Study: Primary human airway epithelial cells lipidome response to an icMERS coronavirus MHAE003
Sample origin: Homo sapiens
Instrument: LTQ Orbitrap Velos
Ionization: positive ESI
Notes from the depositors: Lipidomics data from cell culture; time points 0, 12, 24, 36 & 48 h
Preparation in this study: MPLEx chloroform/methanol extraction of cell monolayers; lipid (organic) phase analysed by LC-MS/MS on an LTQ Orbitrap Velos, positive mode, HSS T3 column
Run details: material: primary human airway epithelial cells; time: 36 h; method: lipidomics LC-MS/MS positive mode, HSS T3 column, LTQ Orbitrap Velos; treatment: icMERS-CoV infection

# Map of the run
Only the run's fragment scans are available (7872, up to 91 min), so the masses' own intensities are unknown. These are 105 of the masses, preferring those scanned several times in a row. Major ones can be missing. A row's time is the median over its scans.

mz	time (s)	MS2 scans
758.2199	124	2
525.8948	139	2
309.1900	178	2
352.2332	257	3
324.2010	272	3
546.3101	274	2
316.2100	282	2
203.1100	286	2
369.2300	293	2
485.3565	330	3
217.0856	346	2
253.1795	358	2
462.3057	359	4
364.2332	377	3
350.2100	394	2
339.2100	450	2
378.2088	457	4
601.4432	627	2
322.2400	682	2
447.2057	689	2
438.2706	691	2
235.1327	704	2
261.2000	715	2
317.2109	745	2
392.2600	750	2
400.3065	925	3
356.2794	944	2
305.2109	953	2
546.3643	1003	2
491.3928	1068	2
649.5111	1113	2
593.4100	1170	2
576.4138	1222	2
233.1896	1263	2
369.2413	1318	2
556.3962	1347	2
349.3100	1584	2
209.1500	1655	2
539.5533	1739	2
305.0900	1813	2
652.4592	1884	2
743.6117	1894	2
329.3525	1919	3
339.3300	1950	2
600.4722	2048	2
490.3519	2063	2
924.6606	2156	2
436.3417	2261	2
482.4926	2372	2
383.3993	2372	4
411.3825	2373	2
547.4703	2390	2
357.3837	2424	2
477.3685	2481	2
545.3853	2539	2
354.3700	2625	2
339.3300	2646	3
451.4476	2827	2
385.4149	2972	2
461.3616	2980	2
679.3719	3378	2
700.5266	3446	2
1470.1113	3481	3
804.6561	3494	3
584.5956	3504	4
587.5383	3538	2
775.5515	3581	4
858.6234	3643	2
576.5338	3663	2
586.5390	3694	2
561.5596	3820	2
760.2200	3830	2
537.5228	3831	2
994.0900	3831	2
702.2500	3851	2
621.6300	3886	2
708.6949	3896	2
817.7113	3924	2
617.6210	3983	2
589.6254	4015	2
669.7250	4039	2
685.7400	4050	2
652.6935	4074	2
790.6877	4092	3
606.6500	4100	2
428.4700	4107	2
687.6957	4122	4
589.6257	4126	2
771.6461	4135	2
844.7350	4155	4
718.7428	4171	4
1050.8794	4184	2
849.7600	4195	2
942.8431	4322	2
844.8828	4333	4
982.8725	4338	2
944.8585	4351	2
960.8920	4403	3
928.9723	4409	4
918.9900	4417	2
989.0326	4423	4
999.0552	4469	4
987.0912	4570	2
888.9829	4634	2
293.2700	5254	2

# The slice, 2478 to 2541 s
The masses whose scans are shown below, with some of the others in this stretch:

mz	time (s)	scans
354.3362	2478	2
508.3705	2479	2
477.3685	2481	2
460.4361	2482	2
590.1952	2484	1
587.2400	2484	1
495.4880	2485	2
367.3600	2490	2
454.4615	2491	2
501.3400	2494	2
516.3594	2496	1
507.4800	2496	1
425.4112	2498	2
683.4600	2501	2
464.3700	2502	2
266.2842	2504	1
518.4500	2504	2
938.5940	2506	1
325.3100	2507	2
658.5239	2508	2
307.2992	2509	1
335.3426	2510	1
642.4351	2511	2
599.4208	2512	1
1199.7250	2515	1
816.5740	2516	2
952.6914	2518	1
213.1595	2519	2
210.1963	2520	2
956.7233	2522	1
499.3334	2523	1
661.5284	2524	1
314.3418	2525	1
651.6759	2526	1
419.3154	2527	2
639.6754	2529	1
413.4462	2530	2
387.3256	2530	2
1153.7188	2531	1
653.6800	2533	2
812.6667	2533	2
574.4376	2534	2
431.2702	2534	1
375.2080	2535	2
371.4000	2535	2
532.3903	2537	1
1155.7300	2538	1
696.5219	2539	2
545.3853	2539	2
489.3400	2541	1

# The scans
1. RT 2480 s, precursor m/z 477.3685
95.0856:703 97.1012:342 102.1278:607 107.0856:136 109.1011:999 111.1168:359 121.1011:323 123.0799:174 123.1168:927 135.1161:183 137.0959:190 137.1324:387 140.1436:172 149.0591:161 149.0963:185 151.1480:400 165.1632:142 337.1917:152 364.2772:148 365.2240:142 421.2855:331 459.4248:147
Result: Tentative formulas, best first: C28H49N2O4+ 0.37. Small ions: 165.1632 C12H21+, 151.1480 C11H19+, 140.1436 C9H18N+, 137.1324 C10H17+, 135.1161 C10H15+, 123.1168 C9H15+, 121.1011 C9H13+, 111.1168 C8H15+, 109.1011 C8H13+, 107.0856 C8H11+, 102.1278 C6H16N+, 97.1012 C7H13+, 95.0856 C7H11+.

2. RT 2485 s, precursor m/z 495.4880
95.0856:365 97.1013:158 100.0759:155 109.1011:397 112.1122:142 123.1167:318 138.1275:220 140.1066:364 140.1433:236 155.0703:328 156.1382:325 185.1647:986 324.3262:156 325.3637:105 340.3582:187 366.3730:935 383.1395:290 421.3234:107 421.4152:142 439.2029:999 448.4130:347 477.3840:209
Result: Small ions: 140.1433 C9H18N+, 138.1275 C9H16N+, 123.1167 C9H15+, 112.1122 C7H14N+, 109.1011 C8H13+, 97.1013 C7H13+, 95.0856 C7H11+.

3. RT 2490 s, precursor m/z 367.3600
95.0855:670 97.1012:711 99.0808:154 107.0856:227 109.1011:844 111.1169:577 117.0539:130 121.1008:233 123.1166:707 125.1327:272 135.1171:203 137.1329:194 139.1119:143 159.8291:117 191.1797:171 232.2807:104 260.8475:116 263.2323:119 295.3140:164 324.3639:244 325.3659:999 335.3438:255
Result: Small ions: 137.1329 C10H17+, 135.1171 C10H15+, 125.1327 C9H17+, 123.1166 C9H15+, 121.1008 C9H13+, 117.0539 C5H9O3+, 111.1169 C8H15+, 109.1011 C8H13+, 107.0856 C8H11+, 99.0808 C6H11O+, 97.1012 C7H13+, 95.0855 C7H11+.

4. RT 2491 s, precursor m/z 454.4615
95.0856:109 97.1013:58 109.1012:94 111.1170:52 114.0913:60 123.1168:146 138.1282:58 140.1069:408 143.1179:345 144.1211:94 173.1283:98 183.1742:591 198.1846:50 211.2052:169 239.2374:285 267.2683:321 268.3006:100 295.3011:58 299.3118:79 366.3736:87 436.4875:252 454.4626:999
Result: Ion formula probably C29H60NO2+. This ion alone may not settle the call.
Fragment ions:
95.0856: C7H11+
97.1013: C7H13+
109.1012: C8H13+
111.1170: C8H15+
123.1168: C9H15+
183.1742: C12H23O+
198.1846: C12H24NO+
211.2052: C14H27O+
239.2374: C16H31O+
267.2683: C18H35O+
268.3006: C18H38N+
295.3011: C20H39O+
366.3736: C24H48NO+
454.4626: precursor

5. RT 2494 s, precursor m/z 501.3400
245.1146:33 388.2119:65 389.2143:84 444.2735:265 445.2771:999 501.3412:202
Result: Tentative formulas, best first: C27H49O8+ 0.49. Precursor loses C4H8 to 445.2771.

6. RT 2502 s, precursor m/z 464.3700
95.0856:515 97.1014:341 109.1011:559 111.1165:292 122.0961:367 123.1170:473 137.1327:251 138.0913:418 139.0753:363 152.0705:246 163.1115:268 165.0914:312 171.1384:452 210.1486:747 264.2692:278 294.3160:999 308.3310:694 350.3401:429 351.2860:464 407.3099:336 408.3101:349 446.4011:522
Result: Tentative formulas, best first: C28H50NO4+ 0.26. Precursor loses C4H8 to 408.3101. Small ions: 171.1384 C10H19O2+, 137.1327 C10H17+, 123.1170 C9H15+, 122.0961 C8H12N+, 111.1165 C8H15+, 109.1011 C8H13+, 97.1014 C7H13+, 95.0856 C7H11+.

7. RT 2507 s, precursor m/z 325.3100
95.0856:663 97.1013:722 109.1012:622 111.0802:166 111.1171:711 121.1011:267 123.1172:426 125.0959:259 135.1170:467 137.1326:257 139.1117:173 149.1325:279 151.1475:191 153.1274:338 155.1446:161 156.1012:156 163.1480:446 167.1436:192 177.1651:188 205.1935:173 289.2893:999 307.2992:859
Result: Likely formula C21H40O2 ([M+H]+, ion C21H41O2+). Likely class: Fatty Acyls.
Fragment ions:
95.0856: C7H11+
97.1013: C7H13+
109.1012: C8H13+
111.0802: C7H11O+
111.1171: C8H15+
121.1011: C9H13+
123.1172: C9H15+
125.0959: C8H13O+
135.1170: C10H15+
137.1326: C10H17+
139.1117: C9H15O+
149.1325: C11H17+
151.1475: C11H19+
153.1274: C10H17O+
163.1480: C12H19+
167.1436: C11H19O+
289.2893: C21H37+
307.2992: C21H39O+

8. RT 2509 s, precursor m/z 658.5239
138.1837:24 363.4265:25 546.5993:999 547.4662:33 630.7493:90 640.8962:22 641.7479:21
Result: Reads as inorganic or metal-containing ion. A better scan would help confirm this.

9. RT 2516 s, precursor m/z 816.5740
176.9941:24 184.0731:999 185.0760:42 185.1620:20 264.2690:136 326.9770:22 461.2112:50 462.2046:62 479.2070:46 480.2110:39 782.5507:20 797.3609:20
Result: Probably PC 36:3;O2, C44H82NO10P, as [M+H]+.
Fragment ions:
184.0731: C5H15NO4P+
264.2690: C18H34N+
479.2070: C21H36O10P+

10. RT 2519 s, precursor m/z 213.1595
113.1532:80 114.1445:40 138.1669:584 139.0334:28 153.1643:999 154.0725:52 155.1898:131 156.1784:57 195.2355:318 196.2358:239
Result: The ion is C11H21N2O2+. A better scan would help confirm this. Some main peaks are unassigned, so the spectrum may be mixed.

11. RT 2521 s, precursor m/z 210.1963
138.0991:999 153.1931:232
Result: The ion is C12H24N3+. A better scan would help confirm this. Some main peaks are unassigned, so the spectrum may be mixed.

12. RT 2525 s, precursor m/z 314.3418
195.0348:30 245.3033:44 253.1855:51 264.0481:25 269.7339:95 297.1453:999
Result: Ion formula probably C20H44NO+. A better scan would help confirm this. Some main peaks are unassigned, so the spectrum may be mixed.

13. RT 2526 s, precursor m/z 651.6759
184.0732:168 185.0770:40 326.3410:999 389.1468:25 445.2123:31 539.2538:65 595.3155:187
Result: Ion formula probably C42H87N2O2+.
Fragment ions:
326.3410: C21H44NO+

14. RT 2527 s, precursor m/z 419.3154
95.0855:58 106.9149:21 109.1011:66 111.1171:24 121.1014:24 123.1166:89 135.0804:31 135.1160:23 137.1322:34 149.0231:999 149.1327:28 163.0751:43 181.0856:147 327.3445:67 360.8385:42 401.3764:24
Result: Ion formula probably C26H43O4+. Likely class: Benzene and substituted derivatives.
Fragment ions:
95.0855: C7H11+
109.1011: C8H13+
123.1166: C9H15+
149.0231: C8H5O3+
163.0751: C10H11O2+
181.0856: C10H13O3+

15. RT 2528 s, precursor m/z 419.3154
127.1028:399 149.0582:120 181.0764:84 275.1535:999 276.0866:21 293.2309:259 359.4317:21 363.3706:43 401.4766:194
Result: Ion formula probably C26H43O4+. A better scan would help confirm this. Some main peaks are unassigned, so the spectrum may be mixed.

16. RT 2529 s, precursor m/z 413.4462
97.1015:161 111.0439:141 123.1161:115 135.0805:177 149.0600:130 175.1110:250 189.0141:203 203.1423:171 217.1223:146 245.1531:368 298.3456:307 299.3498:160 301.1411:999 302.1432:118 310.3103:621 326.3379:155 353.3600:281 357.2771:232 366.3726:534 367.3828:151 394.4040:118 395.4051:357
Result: Small ions: 123.1161 C9H15+, 97.1015 C7H13+.

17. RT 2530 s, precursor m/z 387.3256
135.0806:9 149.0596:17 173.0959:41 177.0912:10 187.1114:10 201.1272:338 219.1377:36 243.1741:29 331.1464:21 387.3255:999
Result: Ion formula probably C26H43O2+.
Fragment ions:
149.0596: C9H9O2+
173.0959: C12H13O+
201.1272: C14H17O+
219.1377: C14H19O2+
243.1741: C17H23O+
387.3255: precursor

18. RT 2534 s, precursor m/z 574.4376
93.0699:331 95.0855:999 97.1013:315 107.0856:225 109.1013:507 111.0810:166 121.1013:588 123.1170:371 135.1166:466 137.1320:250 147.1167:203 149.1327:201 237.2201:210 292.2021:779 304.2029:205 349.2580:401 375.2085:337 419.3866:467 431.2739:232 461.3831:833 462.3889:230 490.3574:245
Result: Small ions: 149.1327 C11H17+, 147.1167 C11H15+, 137.1320 C10H17+, 135.1166 C10H15+, 123.1170 C9H15+, 121.1013 C9H13+, 111.0810 C7H11O+, 109.1013 C8H13+, 107.0856 C8H11+, 97.1013 C7H13+, 95.0855 C7H11+, 93.0699 C7H9+.

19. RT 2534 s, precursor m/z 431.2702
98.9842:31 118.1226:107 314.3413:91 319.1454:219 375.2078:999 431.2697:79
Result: Precursor loses C4H8 to 375.2078. Small ions: 118.1226 C6H16NO+.

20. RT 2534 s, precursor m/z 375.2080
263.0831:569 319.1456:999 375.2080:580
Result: Ion formula probably C22H32O3P+. Likely class: Benzene and substituted derivatives.
Chance of each structure for C22H31O3P [M+H]+:
bis(2-tert-butyl-4-methylphenyl) hydrogen phosphite, Cc1ccc(OP(O)Oc2ccc(C)cc2C(C)(C)C)c(C(C)(C)C)c1 0.07
bis(4-tert-butyl-2-methylphenyl) hydrogen phosphite, Cc1cc(C(C)(C)C)ccc1OP(O)Oc1ccc(C(C)(C)C)cc1C 0.05
none of these 0.88
Fragment ions:
263.0831: C14H16O3P+
319.1456: C18H24O3P+
375.2080: precursor

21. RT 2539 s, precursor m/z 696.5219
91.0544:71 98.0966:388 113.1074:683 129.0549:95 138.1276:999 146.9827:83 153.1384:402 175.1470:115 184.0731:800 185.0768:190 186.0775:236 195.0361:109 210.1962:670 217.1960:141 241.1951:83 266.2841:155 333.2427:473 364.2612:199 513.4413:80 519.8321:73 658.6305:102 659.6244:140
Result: Small ions: 153.1384 C9H17N2+, 138.1276 C9H16N+, 113.1074 C6H13N2+, 98.0966 C6H12N+, 91.0544 C7H7+.

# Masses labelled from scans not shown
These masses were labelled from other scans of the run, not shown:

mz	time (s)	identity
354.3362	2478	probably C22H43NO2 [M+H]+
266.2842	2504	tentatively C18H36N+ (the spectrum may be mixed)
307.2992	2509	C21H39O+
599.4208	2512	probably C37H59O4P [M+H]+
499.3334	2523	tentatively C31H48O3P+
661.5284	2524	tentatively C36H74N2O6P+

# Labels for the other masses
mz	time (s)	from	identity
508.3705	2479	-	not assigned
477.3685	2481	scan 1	not assigned
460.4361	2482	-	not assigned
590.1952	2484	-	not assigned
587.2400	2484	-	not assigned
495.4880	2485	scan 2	not assigned
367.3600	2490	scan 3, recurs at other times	not assigned (perhaps background, or a peak's tail)
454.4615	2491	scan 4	tentatively C29H60NO2+
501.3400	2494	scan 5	not assigned
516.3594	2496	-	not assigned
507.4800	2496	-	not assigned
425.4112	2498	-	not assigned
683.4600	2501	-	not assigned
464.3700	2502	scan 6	not assigned
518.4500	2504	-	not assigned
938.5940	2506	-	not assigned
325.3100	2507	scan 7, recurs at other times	probably C21H40O2 [M+H]+ (perhaps background, or a peak's tail)
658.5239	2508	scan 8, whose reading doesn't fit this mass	not assigned
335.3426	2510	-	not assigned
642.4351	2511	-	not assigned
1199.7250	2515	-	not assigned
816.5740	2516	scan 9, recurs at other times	likely PC 36:3;O2, C44H82NO10P [M+H]+ (perhaps background, or a peak's tail)
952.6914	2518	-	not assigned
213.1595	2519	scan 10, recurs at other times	probably C11H21N2O2+ (the spectrum may be mixed) (perhaps background, or a peak's tail)
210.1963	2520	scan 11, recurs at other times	probably C12H24N3+ (the spectrum may be mixed) (perhaps background, or a peak's tail)
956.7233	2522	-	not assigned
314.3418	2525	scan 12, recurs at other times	tentatively C20H44NO+ (the spectrum may be mixed) (perhaps background, or a peak's tail)
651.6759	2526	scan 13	tentatively C42H87N2O2+
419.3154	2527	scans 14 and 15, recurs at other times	tentatively C26H43O4+ (perhaps background, or a peak's tail)
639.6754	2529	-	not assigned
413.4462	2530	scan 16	not assigned
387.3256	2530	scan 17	tentatively C26H43O2+
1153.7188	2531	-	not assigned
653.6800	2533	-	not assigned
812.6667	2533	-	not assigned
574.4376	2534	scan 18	not assigned
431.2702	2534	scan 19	not assigned
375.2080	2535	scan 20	tentatively C22H32O3P+
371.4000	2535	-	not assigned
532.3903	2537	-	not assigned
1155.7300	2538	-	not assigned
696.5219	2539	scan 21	not assigned
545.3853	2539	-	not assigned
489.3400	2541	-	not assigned